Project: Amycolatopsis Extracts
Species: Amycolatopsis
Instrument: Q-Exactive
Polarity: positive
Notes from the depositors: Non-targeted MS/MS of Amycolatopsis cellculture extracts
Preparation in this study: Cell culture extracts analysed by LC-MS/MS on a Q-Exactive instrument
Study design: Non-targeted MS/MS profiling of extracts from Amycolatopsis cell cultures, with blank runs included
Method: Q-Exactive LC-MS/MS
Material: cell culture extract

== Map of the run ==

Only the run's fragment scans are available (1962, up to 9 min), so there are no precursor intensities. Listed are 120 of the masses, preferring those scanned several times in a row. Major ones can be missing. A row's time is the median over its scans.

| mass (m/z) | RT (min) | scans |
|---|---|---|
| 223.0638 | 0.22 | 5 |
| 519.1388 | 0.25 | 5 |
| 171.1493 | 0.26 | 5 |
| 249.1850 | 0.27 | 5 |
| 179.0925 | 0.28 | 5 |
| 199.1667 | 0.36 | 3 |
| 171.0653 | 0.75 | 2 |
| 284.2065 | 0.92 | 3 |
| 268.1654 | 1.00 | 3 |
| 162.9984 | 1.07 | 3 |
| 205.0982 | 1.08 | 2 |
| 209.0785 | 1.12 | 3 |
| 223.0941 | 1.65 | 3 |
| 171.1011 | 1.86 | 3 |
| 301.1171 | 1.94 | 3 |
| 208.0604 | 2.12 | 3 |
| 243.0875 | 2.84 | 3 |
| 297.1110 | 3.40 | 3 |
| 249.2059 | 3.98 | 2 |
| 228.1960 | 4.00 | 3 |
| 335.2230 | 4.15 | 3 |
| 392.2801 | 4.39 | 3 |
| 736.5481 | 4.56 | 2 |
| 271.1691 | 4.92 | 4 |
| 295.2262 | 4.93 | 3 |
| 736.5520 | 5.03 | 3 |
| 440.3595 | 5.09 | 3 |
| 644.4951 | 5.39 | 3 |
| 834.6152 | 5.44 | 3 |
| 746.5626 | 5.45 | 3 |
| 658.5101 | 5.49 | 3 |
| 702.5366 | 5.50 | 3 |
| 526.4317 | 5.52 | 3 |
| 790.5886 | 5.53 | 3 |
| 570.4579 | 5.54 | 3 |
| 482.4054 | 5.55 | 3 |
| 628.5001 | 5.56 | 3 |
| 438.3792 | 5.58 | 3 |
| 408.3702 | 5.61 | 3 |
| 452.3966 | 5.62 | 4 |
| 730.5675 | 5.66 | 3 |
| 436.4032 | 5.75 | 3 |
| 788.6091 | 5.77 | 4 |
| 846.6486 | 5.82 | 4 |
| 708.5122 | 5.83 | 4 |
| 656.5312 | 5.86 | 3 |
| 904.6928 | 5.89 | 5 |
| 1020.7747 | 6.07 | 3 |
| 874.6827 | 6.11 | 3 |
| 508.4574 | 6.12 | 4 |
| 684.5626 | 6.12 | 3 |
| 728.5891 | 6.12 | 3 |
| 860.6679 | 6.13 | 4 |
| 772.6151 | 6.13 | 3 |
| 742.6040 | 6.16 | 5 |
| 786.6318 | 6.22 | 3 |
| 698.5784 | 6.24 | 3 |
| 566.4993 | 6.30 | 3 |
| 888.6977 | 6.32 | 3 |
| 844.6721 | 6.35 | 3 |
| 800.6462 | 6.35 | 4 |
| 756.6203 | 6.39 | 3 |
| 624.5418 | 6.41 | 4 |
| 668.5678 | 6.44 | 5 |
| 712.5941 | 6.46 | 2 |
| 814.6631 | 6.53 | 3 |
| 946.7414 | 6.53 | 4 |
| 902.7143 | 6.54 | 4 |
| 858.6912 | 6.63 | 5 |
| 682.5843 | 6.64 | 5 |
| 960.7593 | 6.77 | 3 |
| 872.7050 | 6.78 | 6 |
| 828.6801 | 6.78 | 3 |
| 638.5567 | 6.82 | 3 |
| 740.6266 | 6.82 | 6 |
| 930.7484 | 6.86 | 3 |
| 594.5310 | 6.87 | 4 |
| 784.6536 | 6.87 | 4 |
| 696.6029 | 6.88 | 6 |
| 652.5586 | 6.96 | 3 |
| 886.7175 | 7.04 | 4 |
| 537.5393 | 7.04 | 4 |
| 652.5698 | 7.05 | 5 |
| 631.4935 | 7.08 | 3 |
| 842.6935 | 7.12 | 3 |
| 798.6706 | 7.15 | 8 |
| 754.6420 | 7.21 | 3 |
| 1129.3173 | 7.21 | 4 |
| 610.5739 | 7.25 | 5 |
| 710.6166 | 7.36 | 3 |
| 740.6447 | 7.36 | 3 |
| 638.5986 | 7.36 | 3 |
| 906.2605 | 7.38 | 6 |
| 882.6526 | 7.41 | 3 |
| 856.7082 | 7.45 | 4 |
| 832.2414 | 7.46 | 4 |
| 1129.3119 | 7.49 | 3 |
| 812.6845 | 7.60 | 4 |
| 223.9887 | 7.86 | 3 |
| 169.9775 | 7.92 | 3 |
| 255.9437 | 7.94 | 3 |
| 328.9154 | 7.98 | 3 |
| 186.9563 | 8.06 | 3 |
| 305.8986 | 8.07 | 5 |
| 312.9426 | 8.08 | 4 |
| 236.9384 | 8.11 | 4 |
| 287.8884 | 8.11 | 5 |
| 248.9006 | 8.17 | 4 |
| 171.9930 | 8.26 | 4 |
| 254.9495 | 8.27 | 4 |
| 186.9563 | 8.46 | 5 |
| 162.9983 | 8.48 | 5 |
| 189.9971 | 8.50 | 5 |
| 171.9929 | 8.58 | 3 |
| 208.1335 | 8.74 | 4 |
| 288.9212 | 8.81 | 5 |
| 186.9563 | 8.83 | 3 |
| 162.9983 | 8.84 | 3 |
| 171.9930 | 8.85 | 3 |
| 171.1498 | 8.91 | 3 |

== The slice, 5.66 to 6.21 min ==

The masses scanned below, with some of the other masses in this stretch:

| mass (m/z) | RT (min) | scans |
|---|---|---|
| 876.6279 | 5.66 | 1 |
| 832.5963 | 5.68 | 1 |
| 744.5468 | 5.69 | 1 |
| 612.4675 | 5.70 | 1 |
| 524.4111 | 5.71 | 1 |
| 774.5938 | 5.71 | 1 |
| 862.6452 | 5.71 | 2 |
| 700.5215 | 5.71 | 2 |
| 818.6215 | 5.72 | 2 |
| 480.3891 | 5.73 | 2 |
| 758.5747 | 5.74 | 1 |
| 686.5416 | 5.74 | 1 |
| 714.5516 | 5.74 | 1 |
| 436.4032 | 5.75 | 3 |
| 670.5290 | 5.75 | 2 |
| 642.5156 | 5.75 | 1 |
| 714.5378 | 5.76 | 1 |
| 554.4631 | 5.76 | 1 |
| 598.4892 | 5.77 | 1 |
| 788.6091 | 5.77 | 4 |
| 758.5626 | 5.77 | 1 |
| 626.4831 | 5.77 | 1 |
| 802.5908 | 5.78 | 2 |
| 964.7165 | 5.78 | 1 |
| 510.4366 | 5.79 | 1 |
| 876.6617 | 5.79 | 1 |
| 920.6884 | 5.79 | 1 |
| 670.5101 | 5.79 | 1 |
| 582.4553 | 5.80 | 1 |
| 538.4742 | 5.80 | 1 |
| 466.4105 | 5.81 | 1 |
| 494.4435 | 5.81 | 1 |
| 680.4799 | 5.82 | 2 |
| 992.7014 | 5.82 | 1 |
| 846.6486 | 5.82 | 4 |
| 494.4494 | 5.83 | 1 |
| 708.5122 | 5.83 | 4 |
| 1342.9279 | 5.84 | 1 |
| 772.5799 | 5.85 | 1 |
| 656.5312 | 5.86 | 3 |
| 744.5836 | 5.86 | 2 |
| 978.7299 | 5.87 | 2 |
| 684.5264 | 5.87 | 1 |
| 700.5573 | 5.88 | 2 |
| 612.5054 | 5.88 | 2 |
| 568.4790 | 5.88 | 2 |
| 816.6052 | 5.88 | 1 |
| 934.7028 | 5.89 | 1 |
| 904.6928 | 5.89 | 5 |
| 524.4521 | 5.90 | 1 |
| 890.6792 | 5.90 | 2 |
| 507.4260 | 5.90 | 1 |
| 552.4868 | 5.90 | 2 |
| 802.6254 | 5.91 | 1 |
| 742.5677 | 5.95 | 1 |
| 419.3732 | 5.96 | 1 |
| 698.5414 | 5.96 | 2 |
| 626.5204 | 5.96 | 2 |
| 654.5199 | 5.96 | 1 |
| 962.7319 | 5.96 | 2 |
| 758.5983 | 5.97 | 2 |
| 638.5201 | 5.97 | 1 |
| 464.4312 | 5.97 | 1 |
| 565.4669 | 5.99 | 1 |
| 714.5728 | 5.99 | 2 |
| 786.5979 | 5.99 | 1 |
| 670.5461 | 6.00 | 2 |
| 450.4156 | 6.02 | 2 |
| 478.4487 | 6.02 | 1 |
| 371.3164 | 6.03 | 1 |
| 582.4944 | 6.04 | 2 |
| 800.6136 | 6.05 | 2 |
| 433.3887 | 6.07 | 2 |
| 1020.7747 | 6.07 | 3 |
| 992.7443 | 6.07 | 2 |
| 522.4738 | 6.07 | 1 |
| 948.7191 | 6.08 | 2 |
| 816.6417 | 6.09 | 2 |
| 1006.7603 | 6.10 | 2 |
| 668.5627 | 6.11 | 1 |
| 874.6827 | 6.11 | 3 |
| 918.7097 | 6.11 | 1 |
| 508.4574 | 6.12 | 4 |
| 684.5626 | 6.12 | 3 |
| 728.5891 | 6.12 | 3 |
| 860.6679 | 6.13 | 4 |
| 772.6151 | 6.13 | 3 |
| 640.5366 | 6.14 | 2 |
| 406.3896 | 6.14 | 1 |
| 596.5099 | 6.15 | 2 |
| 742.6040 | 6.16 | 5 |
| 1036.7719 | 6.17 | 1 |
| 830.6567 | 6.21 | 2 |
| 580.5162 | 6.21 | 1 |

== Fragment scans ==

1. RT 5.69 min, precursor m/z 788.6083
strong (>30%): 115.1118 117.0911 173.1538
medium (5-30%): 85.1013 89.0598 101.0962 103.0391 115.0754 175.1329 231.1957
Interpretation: Ion C40H86NO13+, likely [M+NH4]+ of C40H82O13; structure open. (p = 0.87).
Possible structures for C40H82O13 [M+NH4]+ (probability): CCCCOCC(C)OCC(C)OCC(C)OCC(C)OCC(C)OCC(C)OCC(C)OCC(C)OCC(C)OCC(C)OCC(C)OCC(C)O: 0.49 | CCCCOC(C)COC(C)COC(C)COC(C)COC(C)COC(C)COC(C)COC(C)COC(C)COC(C)COC(C)COC(C)CO: 0.15 | other: 0.36
Peak formulas, by exact mass: m/z 85.1013 C6H13+ | m/z 89.0598 C4H9O2+ | m/z 101.0962 C6H13O+ | m/z 103.0391 C4H7O3+ | m/z 115.0754 C6H11O2+ | m/z 115.1118 C7H15O+ | m/z 117.0911 C6H13O2+ | m/z 173.1538 C10H21O2+ | m/z 175.1329 C9H19O3+ | m/z 231.1957 C13H27O3+

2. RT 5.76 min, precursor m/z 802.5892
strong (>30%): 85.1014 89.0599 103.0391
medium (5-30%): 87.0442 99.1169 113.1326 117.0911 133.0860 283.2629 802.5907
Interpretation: Tentatively CCCCCCCCCCCCCCCCOCCOCCOCCOCCOCCOCCOCCOCCOCCOCCOCCOCC(=O)O or a related isomer (C40H80O14, [M+NH4]+). (p = 0.58).
Peak formulas, by exact mass: m/z 85.1014 C6H13+ | m/z 87.0442 C4H7O2+ | m/z 89.0599 C4H9O2+ | m/z 99.1169 C7H15+ | m/z 103.0391 C4H7O3+ | m/z 113.1326 C8H17+ | m/z 117.0911 C6H13O2+ | m/z 133.0860 C6H13O3+ | m/z 283.2629 C18H35O2+ | m/z 802.5907 precursor

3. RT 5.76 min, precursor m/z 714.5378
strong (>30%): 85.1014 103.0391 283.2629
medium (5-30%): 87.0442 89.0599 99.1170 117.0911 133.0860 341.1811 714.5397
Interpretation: By mass alone: 103.0391 C4H7O3+, 99.1170 C7H15+, 89.0599 C4H9O2+, 87.0442 C4H7O2+, 85.1014 C6H13+. Commonly read as 89.0599 (polyethylene glycol unit), though other structures fit.

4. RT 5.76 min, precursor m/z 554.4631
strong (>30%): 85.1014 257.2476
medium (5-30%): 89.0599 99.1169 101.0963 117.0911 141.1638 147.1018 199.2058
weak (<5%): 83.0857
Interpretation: Ion C29H64NO8+, likely [M+NH4]+ of C29H60O8; structure open. (p = 0.93). Likely class: Organooxygen compounds.
Possible structures for C29H60O8 [M+NH4]+ (probability): CCCCCCCCCCOCC(C)OCC(C)OCC(C)OCC(C)OCC(C)OCCOCCO (in silico): 0.22 | other: 0.78
Peak formulas, by exact mass: m/z 85.1014 C6H13+ | m/z 99.1169 C7H15+ | m/z 101.0963 C6H13O+ | m/z 117.0911 C6H13O2+ | m/z 141.1638 C10H21+ | m/z 147.1018 C7H15O3+ | m/z 199.2058 C13H27O+ | m/z 257.2476 C16H33O2+

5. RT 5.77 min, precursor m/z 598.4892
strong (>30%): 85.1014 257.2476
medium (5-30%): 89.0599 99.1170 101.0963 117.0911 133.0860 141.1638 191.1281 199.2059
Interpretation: Ion C31H68NO9+, likely [M+NH4]+ of C31H64O9; structure open. (p = 0.90).
Possible structures for C31H64O9 [M+NH4]+ (probability): CCCCCCCCCCOCC(C)OCC(C)OCC(C)OCC(C)OCC(C)OCCOCCOCCO (in silico): 0.22 | other: 0.78
Peak formulas, by exact mass: m/z 85.1014 C6H13+ | m/z 99.1170 C7H15+ | m/z 101.0963 C6H13O+ | m/z 117.0911 C6H13O2+ | m/z 141.1638 C10H21+ | m/z 191.1281 C9H19O4+ | m/z 199.2059 C13H27O+ | m/z 257.2476 C16H33O2+

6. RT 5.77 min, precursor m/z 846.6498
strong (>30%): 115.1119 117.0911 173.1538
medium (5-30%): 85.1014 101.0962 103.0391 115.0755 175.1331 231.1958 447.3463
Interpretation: Ion C43H92NO14+, likely [M+NH4]+ of C43H88O14; structure open. (p = 0.83). Likely class: Organooxygen compounds.
Possible structures for C43H88O14 [M+NH4]+ (probability): CCCCOCC(C)OCC(C)OCC(C)OCC(C)OCC(C)OCC(C)OCC(C)OCC(C)OCC(C)OCC(C)OCC(C)OCC(C)OCC(C)O (in silico): 0.17 | CCCCOC(C)COC(C)COC(C)COC(C)COC(C)COC(C)COC(C)COC(C)COC(C)COC(C)COC(C)COC(C)COC(C)CO: 0.09 | other: 0.74
Peak formulas, by exact mass: m/z 85.1014 C6H13+ | m/z 101.0962 C6H13O+ | m/z 103.0391 C4H7O3+ | m/z 115.0755 C6H11O2+ | m/z 115.1119 C7H15O+ | m/z 117.0911 C6H13O2+ | m/z 173.1538 C10H21O2+ | m/z 175.1331 C9H19O3+ | m/z 231.1958 C13H27O3+ | m/z 447.3463 C28H47O4+

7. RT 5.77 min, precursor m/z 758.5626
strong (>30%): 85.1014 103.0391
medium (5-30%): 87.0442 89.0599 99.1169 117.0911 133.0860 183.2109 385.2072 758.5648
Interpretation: Tentatively CCCCCCCCCCCCCCCCOCCOCCOCCOCCOCCOCCOCCOCCOCCOCCOCC(=O)O or a related isomer (C38H76O13, [M+NH4]+). (p = 0.63).
Peak formulas, by exact mass: m/z 85.1014 C6H13+ | m/z 87.0442 C4H7O2+ | m/z 89.0599 C4H9O2+ | m/z 99.1169 C7H15+ | m/z 103.0391 C4H7O3+ | m/z 117.0911 C6H13O2+ | m/z 133.0860 C6H13O3+ | m/z 183.2109 C13H27+ | m/z 385.2072 C16H33O10+ | m/z 758.5648 precursor

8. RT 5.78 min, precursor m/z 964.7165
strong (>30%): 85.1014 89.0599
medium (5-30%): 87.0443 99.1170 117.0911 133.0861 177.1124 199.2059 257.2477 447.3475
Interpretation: Ion C48H102NO17+, likely [M+NH4]+ of C48H98O17; structure open. (p = 0.80).
Possible structures for C48H98O17 [M+NH4]+ (probability): CCCCCCCCCCOCC(C)OCC(C)OCC(C)OCC(C)OCC(C)OCC(C)OCCOCCOCCOCCOCCOCCOCCOCCOCCOCCO (in silico): 0.19 | other: 0.81
Peak formulas, by exact mass: m/z 85.1014 C6H13+ | m/z 87.0443 C4H7O2+ | m/z 89.0599 C4H9O2+ | m/z 99.1170 C7H15+ | m/z 117.0911 C6H13O2+ | m/z 133.0861 C6H13O3+ | m/z 177.1124 C8H17O4+ | m/z 199.2059 C13H27O+ | m/z 257.2477 C16H33O2+ | m/z 447.3475 C28H47O4+

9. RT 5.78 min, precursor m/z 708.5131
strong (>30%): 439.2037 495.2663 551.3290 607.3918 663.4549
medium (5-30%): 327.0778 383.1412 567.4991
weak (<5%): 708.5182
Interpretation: Ion formula probably C37H75NO9P+. A better scan would help confirm this.

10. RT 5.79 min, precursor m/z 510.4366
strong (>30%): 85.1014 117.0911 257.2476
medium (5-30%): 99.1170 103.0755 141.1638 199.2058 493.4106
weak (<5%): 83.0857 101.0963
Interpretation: Ion C27H60NO7+, likely [M+NH4]+ of C27H56O7; structure open. (p = 0.98).
Possible structures for C27H56O7 [M+NH4]+ (probability): CCCCCCCCCCOCC(C)OCC(C)OCC(C)OCC(C)OCC(C)OCCO (in silico): 0.16 | CCCCCCCCCCOCC(C)OCC(C)OCC(C)OCC(C)OCCOCCOC (in silico): 0.03 | other: 0.81
Peak formulas, by exact mass: m/z 85.1014 C6H13+ | m/z 99.1170 C7H15+ | m/z 101.0963 C6H13O+ | m/z 103.0755 C5H11O2+ | m/z 117.0911 C6H13O2+ | m/z 141.1638 C10H21+ | m/z 199.2058 C13H27O+ | m/z 257.2476 C16H33O2+ | m/z 493.4106 C27H57O7+ (loss of NH3)

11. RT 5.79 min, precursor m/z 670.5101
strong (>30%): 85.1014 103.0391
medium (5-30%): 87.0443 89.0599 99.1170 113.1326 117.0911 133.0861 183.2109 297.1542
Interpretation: Ion C34H72NO11+, likely [M+NH4]+ of C34H68O11; structure open. (p = 0.98). Likely class: Carboxylic acids and derivatives.
Possible structures for C34H68O11 [M+NH4]+ (probability): CCCCCCCCCCCCCOCC(C)OCC(C)OCC(C)OCCOCCOCCOCCOCCOCC(=O)O (in silico): 0.15 | other: 0.85
Peak formulas, by exact mass: m/z 85.1014 C6H13+ | m/z 87.0443 C4H7O2+ | m/z 89.0599 C4H9O2+ | m/z 99.1170 C7H15+ | m/z 103.0391 C4H7O3+ | m/z 113.1326 C8H17+ | m/z 117.0911 C6H13O2+ | m/z 133.0861 C6H13O3+ | m/z 183.2109 C13H27+ | m/z 297.1542 C12H25O8+

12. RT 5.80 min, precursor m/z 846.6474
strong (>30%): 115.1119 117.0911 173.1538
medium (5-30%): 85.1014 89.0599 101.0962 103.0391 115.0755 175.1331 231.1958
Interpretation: Ion C43H92NO14+, likely [M+NH4]+ of C43H88O14; structure open. (p = 0.81).
Possible structures for C43H88O14 [M+NH4]+ (probability): CCCCOCC(C)OCC(C)OCC(C)OCC(C)OCC(C)OCC(C)OCC(C)OCC(C)OCC(C)OCC(C)OCC(C)OCC(C)OCC(C)O (in silico): 0.17 | CCCCOC(C)COC(C)COC(C)COC(C)COC(C)COC(C)COC(C)COC(C)COC(C)COC(C)COC(C)COC(C)COC(C)CO: 0.09 | other: 0.74
Peak formulas, by exact mass: m/z 85.1014 C6H13+ | m/z 89.0599 C4H9O2+ | m/z 101.0962 C6H13O+ | m/z 103.0391 C4H7O3+ | m/z 115.0755 C6H11O2+ | m/z 115.1119 C7H15O+ | m/z 117.0911 C6H13O2+ | m/z 173.1538 C10H21O2+ | m/z 175.1331 C9H19O3+ | m/z 231.1958 C13H27O3+

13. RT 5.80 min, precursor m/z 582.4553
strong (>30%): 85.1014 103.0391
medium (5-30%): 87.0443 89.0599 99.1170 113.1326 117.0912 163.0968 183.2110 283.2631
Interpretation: Ion formula probably C30H64NO9+. A better scan would help confirm this. (p = 0.69).
Possible structures for C30H60O9 [M+NH4]+ (probability): CCCCCCCCCCCCCCCCOCCOCCOCCOCCOCCOCCOCC(=O)O: 0.17 | CCCCCCCCCCCCCCCC(=O)OCCOCCOCCOCCOCCOCCOCCO: 0.03 | CCCCCCCCCCCCCCCCOC(=O)COCCOCCOCCOCCOCCOCCO (in silico): 0.03 | other: 0.77
Peak formulas, by exact mass: m/z 85.1014 C6H13+ | m/z 87.0443 C4H7O2+ | m/z 89.0599 C4H9O2+ | m/z 99.1170 C7H15+ | m/z 103.0391 C4H7O3+ | m/z 113.1326 C8H17+ | m/z 117.0912 C6H13O2+ | m/z 163.0968 C7H15O4+ | m/z 183.2110 C13H27+ | m/z 283.2631 C18H35O2+

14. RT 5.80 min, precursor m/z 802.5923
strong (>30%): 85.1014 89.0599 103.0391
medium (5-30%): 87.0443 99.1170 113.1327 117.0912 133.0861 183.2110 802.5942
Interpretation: Tentatively CCCCCCCCCCCCCCCCOCCOCCOCCOCCOCCOCCOCCOCCOCCOCCOCCOCC(=O)O or a related isomer (C40H80O14, [M+NH4]+). (p = 0.57).
Peak formulas, by exact mass: m/z 85.1014 C6H13+ | m/z 87.0443 C4H7O2+ | m/z 89.0599 C4H9O2+ | m/z 99.1170 C7H15+ | m/z 103.0391 C4H7O3+ | m/z 113.1327 C8H17+ | m/z 117.0912 C6H13O2+ | m/z 133.0861 C6H13O3+ | m/z 183.2110 C13H27+ | m/z 802.5942 precursor

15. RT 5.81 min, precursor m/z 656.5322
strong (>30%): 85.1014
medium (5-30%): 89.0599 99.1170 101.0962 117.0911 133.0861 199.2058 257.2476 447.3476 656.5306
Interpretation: Ion C34H74NO10+, likely [M+NH4]+ of C34H70O10; structure open. (p = 0.89).
Possible structures for C34H70O10 [M+NH4]+ (probability): CCCCCCCCCCOCC(C)OCC(C)OCC(C)OCC(C)OCC(C)OCC(C)OCCOCCOCCO (in silico): 0.21 | other: 0.79
Peak formulas, by exact mass: m/z 85.1014 C6H13+ | m/z 99.1170 C7H15+ | m/z 101.0962 C6H13O+ | m/z 117.0911 C6H13O2+ | m/z 199.2058 C13H27O+ | m/z 257.2476 C16H33O2+ | m/z 656.5306 precursor

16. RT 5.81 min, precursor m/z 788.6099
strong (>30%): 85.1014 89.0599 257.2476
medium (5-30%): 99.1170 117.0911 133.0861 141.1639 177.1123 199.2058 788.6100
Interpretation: Ion C40H86NO13+, likely [M+NH4]+ of C40H82O13; structure open. (p = 0.74).
Possible structures for C40H82O13 [M+NH4]+ (probability): CCCCCCCCCCOCC(C)OCC(C)OCC(C)OCC(C)OCC(C)OCC(C)OCCOCCOCCOCCOCCOCCO (in silico): 0.22 | other: 0.78
Peak formulas, by exact mass: m/z 85.1014 C6H13+ | m/z 89.0599 C4H9O2+ | m/z 99.1170 C7H15+ | m/z 117.0911 C6H13O2+ | m/z 133.0861 C6H13O3+ | m/z 141.1639 C10H21+ | m/z 177.1123 C8H17O4+ | m/z 199.2058 C13H27O+ | m/z 257.2476 C16H33O2+ | m/z 788.6100 precursor

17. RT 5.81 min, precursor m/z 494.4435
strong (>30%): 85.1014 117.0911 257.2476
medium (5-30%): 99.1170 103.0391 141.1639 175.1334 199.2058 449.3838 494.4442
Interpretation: Neutral losses: C2H7N to 449.3838. By mass alone: 141.1639 C10H21+, 103.0391 C4H7O3+, 99.1170 C7H15+, 85.1014 C6H13+.

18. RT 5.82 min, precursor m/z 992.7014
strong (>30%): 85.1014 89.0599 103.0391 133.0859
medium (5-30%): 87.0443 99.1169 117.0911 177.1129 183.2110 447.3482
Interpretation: By mass alone: 103.0391 C4H7O3+, 99.1169 C7H15+, 89.0599 C4H9O2+, 87.0443 C4H7O2+, 85.1014 C6H13+. Commonly read as 89.0599 (polyethylene glycol unit), though other structures fit.

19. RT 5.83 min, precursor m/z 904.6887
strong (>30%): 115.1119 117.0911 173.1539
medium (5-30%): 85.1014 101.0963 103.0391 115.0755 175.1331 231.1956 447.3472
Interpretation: Ion formula probably C46H98NO15+. (p = 0.66).
Possible structures for C46H94O15 [M+NH4]+ (probability): CCCCOCC(C)OCC(C)OCC(C)OCC(C)OCC(C)OCC(C)OCC(C)OCC(C)OCC(C)OCC(C)OCC(C)OCC(C)OCC(C)OCC(C)O: 0.43 | CCCCOC(C)COC(C)COC(C)COC(C)COC(C)COC(C)COC(C)COC(C)COC(C)COC(C)COC(C)COC(C)COC(C)COC(C)CO: 0.09 | other: 0.48
Peak formulas, by exact mass: m/z 85.1014 C6H13+ | m/z 101.0963 C6H13O+ | m/z 103.0391 C4H7O3+ | m/z 115.0755 C6H11O2+ | m/z 115.1119 C7H15O+ | m/z 117.0911 C6H13O2+ | m/z 173.1539 C10H21O2+ | m/z 175.1331 C9H19O3+ | m/z 231.1956 C13H27O3+ | m/z 447.3472 C28H47O4+

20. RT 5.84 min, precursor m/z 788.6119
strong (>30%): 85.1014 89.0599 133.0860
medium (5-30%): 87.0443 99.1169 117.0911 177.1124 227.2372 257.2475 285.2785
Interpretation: Ion C40H86NO13+, likely [M+NH4]+ of C40H82O13; structure open. (p = 0.72).
Possible structures for C40H82O13 [M+NH4]+ (probability): CCCCCCCCCCOCC(C)OCC(C)OCC(C)OCC(C)OCC(C)OCC(C)OCCOCCOCCOCCOCCOCCO (in silico): 0.22 | other: 0.78
Peak formulas, by exact mass: m/z 85.1014 C6H13+ | m/z 87.0443 C4H7O2+ | m/z 89.0599 C4H9O2+ | m/z 99.1169 C7H15+ | m/z 117.0911 C6H13O2+ | m/z 133.0860 C6H13O3+ | m/z 177.1124 C8H17O4+ | m/z 227.2372 C15H31O+ | m/z 257.2475 C16H33O2+ | m/z 285.2785 C18H37O2+

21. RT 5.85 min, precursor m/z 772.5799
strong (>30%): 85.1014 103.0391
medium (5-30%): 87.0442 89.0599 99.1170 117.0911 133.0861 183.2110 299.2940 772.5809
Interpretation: By mass alone: 103.0391 C4H7O3+, 99.1170 C7H15+, 89.0599 C4H9O2+, 87.0442 C4H7O2+, 85.1014 C6H13+. Commonly read as 89.0599 (polyethylene glycol unit), though other structures fit.

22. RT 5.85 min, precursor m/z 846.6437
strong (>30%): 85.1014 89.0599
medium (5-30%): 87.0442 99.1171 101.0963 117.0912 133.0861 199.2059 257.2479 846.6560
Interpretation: Ion C43H92NO14+, likely [M+NH4]+ of C43H88O14; structure open. (p = 0.87). Likely class: Organooxygen compounds.
Peak formulas, by exact mass: m/z 85.1014 C6H13+ | m/z 87.0442 C4H7O2+ | m/z 89.0599 C4H9O2+ | m/z 99.1171 C7H15+ | m/z 101.0963 C6H13O+ | m/z 117.0912 C6H13O2+ | m/z 133.0861 C6H13O3+ | m/z 199.2059 C13H27O+ | m/z 257.2479 C16H33O2+ | m/z 846.6560 precursor

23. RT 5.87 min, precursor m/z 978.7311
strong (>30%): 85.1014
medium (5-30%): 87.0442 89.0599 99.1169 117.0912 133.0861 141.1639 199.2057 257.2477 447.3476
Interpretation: By mass alone: 141.1639 C10H21+, 99.1169 C7H15+, 89.0599 C4H9O2+, 87.0442 C4H7O2+, 85.1014 C6H13+. Commonly read as 89.0599 (polyethylene glycol unit), though other structures fit.

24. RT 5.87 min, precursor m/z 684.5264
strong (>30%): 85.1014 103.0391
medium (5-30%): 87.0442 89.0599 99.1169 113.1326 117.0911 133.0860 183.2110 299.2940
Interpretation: Ion C35H74NO11+, likely [M+NH4]+ of C35H70O11; structure open. (p = 0.98). Likely class: Carboxylic acids and derivatives.
Possible structures for C35H70O11 [M+NH4]+ (probability): CCCCCCCCCCCCCOCC(C)OCC(C)OCC(C)OCC(C)OCCOCCOCCOCCOCC(=O)O (in silico): 0.16 | other: 0.84
Peak formulas, by exact mass: m/z 85.1014 C6H13+ | m/z 87.0442 C4H7O2+ | m/z 89.0599 C4H9O2+ | m/z 99.1169 C7H15+ | m/z 103.0391 C4H7O3+ | m/z 113.1326 C8H17+ | m/z 117.0911 C6H13O2+ | m/z 133.0860 C6H13O3+ | m/z 183.2110 C13H27+ | m/z 299.2940 C19H39O2+

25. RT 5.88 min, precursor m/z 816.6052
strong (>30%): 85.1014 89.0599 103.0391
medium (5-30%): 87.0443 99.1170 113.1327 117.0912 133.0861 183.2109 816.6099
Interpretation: Ion formula probably C41H86NO14+. The call may need more than this one scan. (p = 0.52).
Peak formulas, by exact mass: m/z 85.1014 C6H13+ | m/z 87.0443 C4H7O2+ | m/z 89.0599 C4H9O2+ | m/z 99.1170 C7H15+ | m/z 103.0391 C4H7O3+ | m/z 113.1327 C8H17+ | m/z 117.0912 C6H13O2+ | m/z 133.0861 C6H13O3+ | m/z 183.2109 C13H27+ | m/z 816.6099 precursor

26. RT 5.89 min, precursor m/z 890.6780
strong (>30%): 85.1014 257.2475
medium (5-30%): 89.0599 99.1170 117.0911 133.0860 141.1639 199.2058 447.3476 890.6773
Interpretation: Ion formula probably C45H96NO15+. (p = 0.61).
Possible structures for C45H92O15 [M+NH4]+ (probability): CCCCCCCCCCOCC(C)OCC(C)OCC(C)OCC(C)OCC(C)OCC(C)OCC(C)OCCOCCOCCOCCOCCOCCOCCO (in silico): 0.19 | other: 0.81
Peak formulas, by exact mass: m/z 85.1014 C6H13+ | m/z 89.0599 C4H9O2+ | m/z 99.1170 C7H15+ | m/z 117.0911 C6H13O2+ | m/z 133.0860 C6H13O3+ | m/z 141.1639 C10H21+ | m/z 199.2058 C13H27O+ | m/z 257.2475 C16H33O2+ | m/z 447.3476 C28H47O4+ | m/z 890.6773 precursor

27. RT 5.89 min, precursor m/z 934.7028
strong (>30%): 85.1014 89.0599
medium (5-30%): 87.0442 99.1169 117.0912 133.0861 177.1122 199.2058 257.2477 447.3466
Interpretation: Ion C47H100NO16+, likely [M+NH4]+ of C47H96O16; structure open. (p = 0.77).
Peak formulas, by exact mass: m/z 85.1014 C6H13+ | m/z 87.0442 C4H7O2+ | m/z 89.0599 C4H9O2+ | m/z 99.1169 C7H15+ | m/z 117.0912 C6H13O2+ | m/z 133.0861 C6H13O3+ | m/z 177.1122 C8H17O4+ | m/z 199.2058 C13H27O+ | m/z 257.2477 C16H33O2+ | m/z 447.3466 C28H47O4+

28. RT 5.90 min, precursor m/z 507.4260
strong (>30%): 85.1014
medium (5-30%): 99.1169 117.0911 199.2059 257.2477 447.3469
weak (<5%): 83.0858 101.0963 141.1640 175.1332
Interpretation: Ion C28H59O7+, likely [M+H]+ of C28H58O7; structure open. (p = 0.78).
Possible structures for C28H58O7 [M+H]+ (probability): CCCCCCCCCCOCC(C)OCC(C)OCC(C)OCC(C)OCC(C)OCC(C)O (in silico): 0.13 | other: 0.87
Peak formulas, by exact mass: m/z 85.1014 C6H13+ | m/z 99.1169 C7H15+ | m/z 117.0911 C6H13O2+ | m/z 199.2059 C13H27O+ | m/z 257.2477 C16H33O2+

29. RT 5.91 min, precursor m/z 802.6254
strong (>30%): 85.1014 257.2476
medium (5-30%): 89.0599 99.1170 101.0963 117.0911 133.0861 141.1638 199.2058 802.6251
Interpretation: Ion C41H88NO13+, likely [M+NH4]+ of C41H84O13; structure open. (p = 0.88).
Possible structures for C41H84O13 [M+NH4]+ (probability): CCCCCCCCCCOCC(C)OCC(C)OCC(C)OCC(C)OCC(C)OCC(C)OCC(C)OCCOCCOCCOCCOCCO (in silico): 0.19 | other: 0.81
Peak formulas, by exact mass: m/z 85.1014 C6H13+ | m/z 89.0599 C4H9O2+ | m/z 99.1170 C7H15+ | m/z 101.0963 C6H13O+ | m/z 117.0911 C6H13O2+ | m/z 133.0861 C6H13O3+ | m/z 141.1638 C10H21+ | m/z 199.2058 C13H27O+ | m/z 257.2476 C16H33O2+ | m/z 802.6251 precursor

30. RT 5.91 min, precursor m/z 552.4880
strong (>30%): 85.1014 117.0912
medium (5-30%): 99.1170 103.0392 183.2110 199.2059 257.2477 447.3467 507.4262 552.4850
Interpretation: Tentatively CCCCCCCCCCCCOCC(C)OCC(C)OCC(C)OCC(C)OCC(C)OCC(C)O or a related isomer (C30H62O7, [M+NH4]+). (p = 0.50).
Possible structures for C30H62O7 [M+NH4]+ (probability): CCCCCCCCCCCCOCC(C)OCC(C)OCC(C)OCC(C)OCC(C)OCC(C)O: 0.10 | other: 0.90
Peak formulas, by exact mass: m/z 85.1014 C6H13+ | m/z 99.1170 C7H15+ | m/z 103.0392 C4H7O3+ | m/z 117.0912 C6H13O2+ | m/z 183.2110 C13H27+ | m/z 199.2059 C13H27O+ | m/z 257.2477 C16H33O2+ | m/z 507.4262 C28H59O7+ (loss of C2H7N) | m/z 552.4850 precursor

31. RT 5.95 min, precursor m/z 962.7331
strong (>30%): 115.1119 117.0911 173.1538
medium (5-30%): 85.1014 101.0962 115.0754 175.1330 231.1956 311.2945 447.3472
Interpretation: Ion formula probably C49H104NO16+. (p = 0.50).
Possible structures for C49H100O16 [M+NH4]+ (probability): CCCCOCC(C)OCC(C)OCC(C)OCC(C)OCC(C)OCC(C)OCC(C)OCC(C)OCC(C)OCC(C)OCC(C)OCC(C)OCC(C)OCC(C)OCC(C)O (in silico): 0.13 | other: 0.87
Peak formulas, by exact mass: m/z 85.1014 C6H13+ | m/z 101.0962 C6H13O+ | m/z 115.0754 C6H11O2+ | m/z 115.1119 C7H15O+ | m/z 117.0911 C6H13O2+ | m/z 173.1538 C10H21O2+ | m/z 175.1330 C9H19O3+ | m/z 231.1956 C13H27O3+ | m/z 311.2945 C20H39O2+ | m/z 447.3472 C28H47O4+

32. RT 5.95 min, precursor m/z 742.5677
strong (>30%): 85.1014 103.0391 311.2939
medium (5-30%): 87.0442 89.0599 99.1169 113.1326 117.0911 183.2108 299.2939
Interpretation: Ion C38H80NO12+, likely [M+NH4]+ of C38H76O12; structure open. A better scan would help confirm this. (p = 0.78).
Possible structures for C38H76O12 [M+NH4]+ (probability): CCCCCCCCCCCCCCCCCCOCCOCCOCCOCCOCCOCCOCCOCCOCCOCC(=O)O: 0.40 | other: 0.60
Peak formulas, by exact mass: m/z 85.1014 C6H13+ | m/z 87.0442 C4H7O2+ | m/z 89.0599 C4H9O2+ | m/z 99.1169 C7H15+ | m/z 103.0391 C4H7O3+ | m/z 113.1326 C8H17+ | m/z 117.0911 C6H13O2+ | m/z 183.2108 C13H27+ | m/z 299.2939 C19H39O2+ | m/z 311.2939 C20H39O2+

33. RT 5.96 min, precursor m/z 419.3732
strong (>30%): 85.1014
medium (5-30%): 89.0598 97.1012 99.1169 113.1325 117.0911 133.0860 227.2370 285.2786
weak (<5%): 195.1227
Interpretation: Tentatively CCCCCCCCCCCCOCC(C)OCC(C)OCC(C)OCC(C)O or a related isomer (C24H50O5, [M+H]+). (p = 0.52). Likely class: Organooxygen compounds.
Peak formulas, by exact mass: m/z 85.1014 C6H13+ | m/z 97.1012 C7H13+ | m/z 99.1169 C7H15+ | m/z 113.1325 C8H17+ | m/z 117.0911 C6H13O2+ | m/z 195.1227 C8H19O5+ | m/z 227.2370 C15H31O+ (loss of C9H20O4) | m/z 285.2786 C18H37O2+ (loss of C6H14O3)

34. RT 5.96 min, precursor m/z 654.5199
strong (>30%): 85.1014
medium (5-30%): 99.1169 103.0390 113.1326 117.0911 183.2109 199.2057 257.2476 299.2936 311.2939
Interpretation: Ion formula probably C40H68N3O4+. (p = 0.59).
Peak formulas, by exact mass: m/z 85.1014 C6H13+ | m/z 99.1169 C7H15+ | m/z 103.0390 C4H7O3+ | m/z 113.1326 C8H17+ | m/z 117.0911 C6H13O2+ | m/z 183.2109 C13H27+ | m/z 199.2057 C13H27O+ | m/z 257.2476 C16H33O2+ | m/z 299.2936 C19H39O2+ | m/z 311.2939 C20H39O2+

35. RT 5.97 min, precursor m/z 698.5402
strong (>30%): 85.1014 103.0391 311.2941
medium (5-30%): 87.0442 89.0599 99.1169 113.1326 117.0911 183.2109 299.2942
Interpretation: Ion C36H76NO11+, likely [M+NH4]+ of C36H72O11; structure open. A better scan would help confirm this. (p = 0.76).
Possible structures for C36H72O11 [M+NH4]+ (probability): CCCCCCCCCCCCCCCCCCOCCOCCOCCOCCOCCOCCOCCOCCOCC(=O)O: 0.35 | other: 0.65
Peak formulas, by exact mass: m/z 85.1014 C6H13+ | m/z 87.0442 C4H7O2+ | m/z 89.0599 C4H9O2+ | m/z 99.1169 C7H15+ | m/z 103.0391 C4H7O3+ | m/z 113.1326 C8H17+ | m/z 117.0911 C6H13O2+ | m/z 183.2109 C13H27+ | m/z 299.2942 C19H39O2+ | m/z 311.2941 C20H39O2+

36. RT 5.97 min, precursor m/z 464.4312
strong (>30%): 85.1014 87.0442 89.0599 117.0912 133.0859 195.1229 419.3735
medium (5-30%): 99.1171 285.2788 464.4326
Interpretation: Neutral losses: C2H7N to 419.3735. By mass alone: 99.1171 C7H15+, 89.0599 C4H9O2+, 87.0442 C4H7O2+, 85.1014 C6H13+. Commonly read as 89.0599 (polyethylene glycol unit), though other structures fit.

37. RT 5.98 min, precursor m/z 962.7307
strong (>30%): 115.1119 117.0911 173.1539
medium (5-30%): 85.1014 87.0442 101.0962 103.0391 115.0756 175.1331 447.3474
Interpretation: Ion formula probably C49H104NO16+. (p = 0.50).
Possible structures for C49H100O16 [M+NH4]+ (probability): CCCCOCC(C)OCC(C)OCC(C)OCC(C)OCC(C)OCC(C)OCC(C)OCC(C)OCC(C)OCC(C)OCC(C)OCC(C)OCC(C)OCC(C)OCC(C)O (in silico): 0.13 | other: 0.87
Peak formulas, by exact mass: m/z 85.1014 C6H13+ | m/z 87.0442 C4H7O2+ | m/z 101.0962 C6H13O+ | m/z 103.0391 C4H7O3+ | m/z 115.0756 C6H11O2+ | m/z 115.1119 C7H15O+ | m/z 117.0911 C6H13O2+ | m/z 173.1539 C10H21O2+ | m/z 175.1331 C9H19O3+ | m/z 447.3474 C28H47O4+

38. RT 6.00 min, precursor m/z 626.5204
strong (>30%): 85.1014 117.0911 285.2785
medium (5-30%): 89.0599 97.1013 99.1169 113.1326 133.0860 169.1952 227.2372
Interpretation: Ion formula probably C33H72NO9+. (p = 0.54).
Possible structures for C33H68O9 [M+NH4]+ (probability): CCCCCCCCCCOCC(C)OCC(C)OCC(C)OCC(C)OCC(C)OCC(C)OCCOCCOC (in silico): 0.08 | CCCCCCCCCCOCC(C)OCC(C)OCC(C)OCC(C)OCC(C)OCC(C)OCC(C)OCCO (in silico): 0.04 | other: 0.88
Peak formulas, by exact mass: m/z 85.1014 C6H13+ | m/z 97.1013 C7H13+ | m/z 99.1169 C7H15+ | m/z 113.1326 C8H17+ | m/z 117.0911 C6H13O2+ | m/z 169.1952 C12H25+ | m/z 227.2372 C15H31O+ | m/z 285.2785 C18H37O2+

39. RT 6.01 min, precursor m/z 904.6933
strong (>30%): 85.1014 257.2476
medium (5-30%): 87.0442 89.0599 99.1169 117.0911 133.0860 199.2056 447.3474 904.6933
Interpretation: Ion formula probably C46H98NO15+. (p = 0.61).
Possible structures for C46H94O15 [M+NH4]+ (probability): CCCCCCCCCCOCC(C)OCC(C)OCC(C)OCC(C)OCC(C)OCC(C)OCC(C)OCC(C)OCCOCCOCCOCCOCCOCCO (in silico): 0.16 | other: 0.84
Peak formulas, by exact mass: m/z 85.1014 C6H13+ | m/z 87.0442 C4H7O2+ | m/z 89.0599 C4H9O2+ | m/z 99.1169 C7H15+ | m/z 117.0911 C6H13O2+ | m/z 133.0860 C6H13O3+ | m/z 199.2056 C13H27O+ | m/z 257.2476 C16H33O2+ | m/z 447.3474 C28H47O4+ | m/z 904.6933 precursor

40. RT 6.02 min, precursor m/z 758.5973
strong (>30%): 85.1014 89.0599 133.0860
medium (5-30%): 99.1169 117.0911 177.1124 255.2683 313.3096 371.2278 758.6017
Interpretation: Ion C39H84NO12+, likely [M+NH4]+ of C39H80O12; structure open. A better scan would help confirm this. (p = 0.71).
Peak formulas, by exact mass: m/z 85.1014 C6H13+ | m/z 89.0599 C4H9O2+ | m/z 99.1169 C7H15+ | m/z 117.0911 C6H13O2+ | m/z 133.0860 C6H13O3+ | m/z 177.1124 C8H17O4+ | m/z 255.2683 C17H35O+ | m/z 313.3096 C20H41O2+ | m/z 371.2278 C16H35O9+ | m/z 758.6017 precursor

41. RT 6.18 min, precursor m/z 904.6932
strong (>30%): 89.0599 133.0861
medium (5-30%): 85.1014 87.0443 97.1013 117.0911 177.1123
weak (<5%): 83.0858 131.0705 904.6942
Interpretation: Ion C46H98NO15+, likely [M+NH4]+ of C46H94O15; structure open. (p = 0.88).
Possible structures for C46H94O15 [M+NH4]+ (probability): CCCCCCCCCCCCCCCCCCOCCOCCOCCOCCOCCOCCOCCOCCOCCOCCOCCOCCOCCOCCO: 0.48 | other: 0.52
Peak formulas, by exact mass: m/z 83.0858 C6H11+ | m/z 85.1014 C6H13+ | m/z 87.0443 C4H7O2+ | m/z 89.0599 C4H9O2+ | m/z 97.1013 C7H13+ | m/z 117.0911 C6H13O2+ | m/z 131.0705 C6H11O3+ | m/z 133.0861 C6H13O3+ | m/z 177.1123 C8H17O4+ | m/z 904.6942 precursor

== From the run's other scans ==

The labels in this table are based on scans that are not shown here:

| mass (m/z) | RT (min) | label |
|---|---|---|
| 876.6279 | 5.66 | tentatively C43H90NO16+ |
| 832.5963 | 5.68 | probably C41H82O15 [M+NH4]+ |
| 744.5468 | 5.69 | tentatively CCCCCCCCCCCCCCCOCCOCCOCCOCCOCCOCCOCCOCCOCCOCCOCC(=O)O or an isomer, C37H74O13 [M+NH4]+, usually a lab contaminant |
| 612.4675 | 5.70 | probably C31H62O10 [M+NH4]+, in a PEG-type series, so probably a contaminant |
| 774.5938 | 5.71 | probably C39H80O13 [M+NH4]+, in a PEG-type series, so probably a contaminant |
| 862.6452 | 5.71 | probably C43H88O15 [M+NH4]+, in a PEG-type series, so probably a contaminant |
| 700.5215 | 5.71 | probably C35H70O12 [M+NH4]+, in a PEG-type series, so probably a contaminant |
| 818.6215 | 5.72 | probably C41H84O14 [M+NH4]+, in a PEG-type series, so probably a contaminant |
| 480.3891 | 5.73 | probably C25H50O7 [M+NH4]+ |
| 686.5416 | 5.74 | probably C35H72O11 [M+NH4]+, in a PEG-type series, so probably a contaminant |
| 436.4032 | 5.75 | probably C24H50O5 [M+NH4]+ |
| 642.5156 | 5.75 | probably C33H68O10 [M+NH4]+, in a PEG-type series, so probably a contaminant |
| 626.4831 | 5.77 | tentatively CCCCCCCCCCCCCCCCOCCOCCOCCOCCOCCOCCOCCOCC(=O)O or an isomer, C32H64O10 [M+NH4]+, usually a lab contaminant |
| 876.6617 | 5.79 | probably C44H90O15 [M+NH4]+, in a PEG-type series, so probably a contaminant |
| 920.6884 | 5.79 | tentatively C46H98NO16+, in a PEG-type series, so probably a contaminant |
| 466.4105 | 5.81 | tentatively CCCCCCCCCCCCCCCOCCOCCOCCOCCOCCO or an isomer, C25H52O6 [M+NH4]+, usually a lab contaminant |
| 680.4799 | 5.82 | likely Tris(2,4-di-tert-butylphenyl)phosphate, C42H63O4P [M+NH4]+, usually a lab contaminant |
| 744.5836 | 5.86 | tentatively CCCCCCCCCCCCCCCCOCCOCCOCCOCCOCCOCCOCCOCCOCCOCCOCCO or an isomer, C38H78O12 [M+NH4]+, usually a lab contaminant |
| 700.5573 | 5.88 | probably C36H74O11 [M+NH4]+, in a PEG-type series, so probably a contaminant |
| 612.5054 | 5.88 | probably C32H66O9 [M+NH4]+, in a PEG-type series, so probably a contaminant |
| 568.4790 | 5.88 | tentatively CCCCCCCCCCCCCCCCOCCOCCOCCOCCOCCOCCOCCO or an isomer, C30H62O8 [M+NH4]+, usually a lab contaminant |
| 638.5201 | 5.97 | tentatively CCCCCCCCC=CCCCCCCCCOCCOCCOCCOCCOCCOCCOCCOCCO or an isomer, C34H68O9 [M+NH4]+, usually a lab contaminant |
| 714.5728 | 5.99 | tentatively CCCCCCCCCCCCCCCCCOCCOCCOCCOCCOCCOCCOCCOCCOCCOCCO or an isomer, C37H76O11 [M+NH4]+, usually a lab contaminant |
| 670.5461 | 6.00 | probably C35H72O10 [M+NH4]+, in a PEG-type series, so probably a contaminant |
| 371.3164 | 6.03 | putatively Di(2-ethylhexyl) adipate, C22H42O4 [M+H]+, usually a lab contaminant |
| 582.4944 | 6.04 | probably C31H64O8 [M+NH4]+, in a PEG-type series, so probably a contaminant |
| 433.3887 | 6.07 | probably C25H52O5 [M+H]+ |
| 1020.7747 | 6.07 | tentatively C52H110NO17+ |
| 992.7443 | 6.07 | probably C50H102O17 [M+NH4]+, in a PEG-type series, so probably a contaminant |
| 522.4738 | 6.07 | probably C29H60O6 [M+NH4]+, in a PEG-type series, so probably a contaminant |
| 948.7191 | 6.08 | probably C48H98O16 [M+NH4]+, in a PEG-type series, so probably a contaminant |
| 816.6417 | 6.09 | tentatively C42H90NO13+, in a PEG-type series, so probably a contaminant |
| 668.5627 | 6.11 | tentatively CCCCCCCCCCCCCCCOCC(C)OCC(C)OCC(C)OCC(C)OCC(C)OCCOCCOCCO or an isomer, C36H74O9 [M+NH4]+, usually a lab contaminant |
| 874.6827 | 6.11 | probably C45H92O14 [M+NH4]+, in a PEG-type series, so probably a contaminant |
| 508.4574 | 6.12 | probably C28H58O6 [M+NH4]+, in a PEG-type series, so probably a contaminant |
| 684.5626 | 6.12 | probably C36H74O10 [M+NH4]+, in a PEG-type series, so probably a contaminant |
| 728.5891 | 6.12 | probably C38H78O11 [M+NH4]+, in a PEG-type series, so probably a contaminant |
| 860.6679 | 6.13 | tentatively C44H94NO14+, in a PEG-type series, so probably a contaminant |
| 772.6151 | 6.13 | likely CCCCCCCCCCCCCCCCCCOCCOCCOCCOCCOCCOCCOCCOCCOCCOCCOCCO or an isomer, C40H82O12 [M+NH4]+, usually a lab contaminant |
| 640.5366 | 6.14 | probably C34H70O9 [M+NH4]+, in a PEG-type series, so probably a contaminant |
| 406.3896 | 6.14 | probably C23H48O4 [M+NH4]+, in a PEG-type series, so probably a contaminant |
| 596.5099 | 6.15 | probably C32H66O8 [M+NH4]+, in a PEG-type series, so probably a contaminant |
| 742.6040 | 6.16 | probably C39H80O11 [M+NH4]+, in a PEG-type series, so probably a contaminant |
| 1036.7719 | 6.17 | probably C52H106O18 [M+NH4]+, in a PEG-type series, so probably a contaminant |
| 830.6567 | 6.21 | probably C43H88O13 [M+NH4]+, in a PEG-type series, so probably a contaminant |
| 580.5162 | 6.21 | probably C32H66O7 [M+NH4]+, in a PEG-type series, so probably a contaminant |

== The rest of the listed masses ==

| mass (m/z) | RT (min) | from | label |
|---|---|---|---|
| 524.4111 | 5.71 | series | probably a PEG-type polymer or detergent, one of a series 44.026 Da apart in neutral mass |
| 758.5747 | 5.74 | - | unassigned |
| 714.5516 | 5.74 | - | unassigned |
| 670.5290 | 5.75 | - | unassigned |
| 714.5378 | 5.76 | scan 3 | unassigned |
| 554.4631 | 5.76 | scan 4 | probably C29H60O8 [M+NH4]+, in a PEG-type series, so probably a contaminant |
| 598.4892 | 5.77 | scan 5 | probably C31H64O9 [M+NH4]+, in a PEG-type series, so probably a contaminant |
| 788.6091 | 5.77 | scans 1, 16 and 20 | probably C40H82O13 [M+NH4]+, in a PEG-type series, so probably a contaminant |
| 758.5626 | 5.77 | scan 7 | tentatively CCCCCCCCCCCCCCCCOCCOCCOCCOCCOCCOCCOCCOCCOCCOCCOCC(=O)O or an isomer, C38H76O13 [M+NH4]+, usually a lab contaminant |
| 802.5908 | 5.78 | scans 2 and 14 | tentatively CCCCCCCCCCCCCCCCOCCOCCOCCOCCOCCOCCOCCOCCOCCOCCOCCOCC(=O)O or an isomer, C40H80O14 [M+NH4]+, usually a lab contaminant |
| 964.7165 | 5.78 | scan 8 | probably C48H98O17 [M+NH4]+, in a PEG-type series, so probably a contaminant |
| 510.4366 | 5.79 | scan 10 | probably C27H56O7 [M+NH4]+, in a PEG-type series, so probably a contaminant |
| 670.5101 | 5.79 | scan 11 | probably C34H68O11 [M+NH4]+ |
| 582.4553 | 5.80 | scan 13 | tentatively C30H64NO9+ |
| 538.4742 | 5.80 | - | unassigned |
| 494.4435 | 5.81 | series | probably a PEG-type polymer or detergent, one of a series 44.026 Da apart in neutral mass |
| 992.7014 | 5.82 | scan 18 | unassigned |
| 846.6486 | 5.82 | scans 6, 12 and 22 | probably C43H88O14 [M+NH4]+, in a PEG-type series, so probably a contaminant |
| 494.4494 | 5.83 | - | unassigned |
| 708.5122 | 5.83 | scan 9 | tentatively C37H75NO9P+ |
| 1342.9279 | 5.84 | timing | probably [2M+NH4]+ of the molecule that gives 680.4799 (likely Tris(2,4-di-tert-butylphenyl)phosphate), usually a lab contaminant |
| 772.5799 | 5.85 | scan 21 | unassigned |
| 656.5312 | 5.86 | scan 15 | probably C34H70O10 [M+NH4]+, in a PEG-type series, so probably a contaminant |
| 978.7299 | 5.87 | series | probably a PEG-type polymer or detergent, one of a series 44.026 Da apart in neutral mass |
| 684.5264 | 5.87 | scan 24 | probably C35H70O11 [M+NH4]+ |
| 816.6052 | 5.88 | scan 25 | tentatively C41H86NO14+ |
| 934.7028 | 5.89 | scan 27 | probably C47H96O16 [M+NH4]+, in a PEG-type series, so probably a contaminant |
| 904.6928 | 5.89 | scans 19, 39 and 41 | probably C46H94O15 [M+NH4]+, in a PEG-type series, so probably a contaminant |
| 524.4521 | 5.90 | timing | probably [M+NH4]+ of the molecule that gives 507.4260 (C28H58O7) |
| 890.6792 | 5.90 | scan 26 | tentatively C45H96NO15+, in a PEG-type series, so probably a contaminant |
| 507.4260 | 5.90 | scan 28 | probably C28H58O7 [M+H]+ |
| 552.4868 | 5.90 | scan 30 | tentatively CCCCCCCCCCCCOCC(C)OCC(C)OCC(C)OCC(C)OCC(C)OCC(C)O or an isomer, C30H62O7 [M+NH4]+, usually a lab contaminant |
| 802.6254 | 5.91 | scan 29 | probably C41H84O13 [M+NH4]+, in a PEG-type series, so probably a contaminant |
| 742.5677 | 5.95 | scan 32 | probably C38H76O12 [M+NH4]+ |
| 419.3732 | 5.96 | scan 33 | tentatively CCCCCCCCCCCCOCC(C)OCC(C)OCC(C)OCC(C)O or an isomer, C24H50O5 [M+H]+, usually a lab contaminant |
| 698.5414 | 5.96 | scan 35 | probably C36H72O11 [M+NH4]+ |
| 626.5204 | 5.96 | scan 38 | tentatively C33H72NO9+, in a PEG-type series, so probably a contaminant |
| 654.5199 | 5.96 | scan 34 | tentatively C40H68N3O4+ |
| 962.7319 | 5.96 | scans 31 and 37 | tentatively C49H104NO16+, in a PEG-type series, so probably a contaminant |
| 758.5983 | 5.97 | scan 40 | probably C39H80O12 [M+NH4]+, in a PEG-type series, so probably a contaminant |
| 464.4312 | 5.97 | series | probably a PEG-type polymer or detergent, one of a series 44.026 Da apart in neutral mass |
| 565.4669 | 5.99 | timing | probably [M+H]+ of the molecule that gives 582.4944 (C31H64O8), in a PEG-type series, so probably a contaminant |
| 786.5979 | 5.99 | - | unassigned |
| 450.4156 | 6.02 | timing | probably [M+NH4]+ of the molecule that gives 433.3887 (C25H52O5) |
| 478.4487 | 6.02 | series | probably a PEG-type polymer or detergent, one of a series 44.026 Da apart in neutral mass |
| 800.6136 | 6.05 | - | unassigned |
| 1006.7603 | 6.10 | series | probably a PEG-type polymer or detergent, one of a series 44.026 Da apart in neutral mass |
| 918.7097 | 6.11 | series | probably a PEG-type polymer or detergent, one of a series 44.026 Da apart in neutral mass |

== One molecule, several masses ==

- At 5.82 min, 2 masses probably come from one molecule, likely Tris(2,4-di-tert-butylphenyl)phosphate (C42H63O4P), usually a lab contaminant: 680.4799 [M+NH4]+ and 1342.9279 [2M+NH4]+.
- At 5.90 min, 2 masses probably come from one molecule, C28H58O7: 507.4260 [M+H]+ and 524.4521 [M+NH4]+.
- At 6.04 min, 2 masses probably come from one molecule, C31H64O8, in a PEG-type series, so probably a contaminant: 582.4944 [M+NH4]+ and 565.4669 [M+H]+.
- At 6.07 min, 2 masses probably come from one molecule, C25H52O5: 433.3887 [M+H]+ and 450.4156 [M+NH4]+.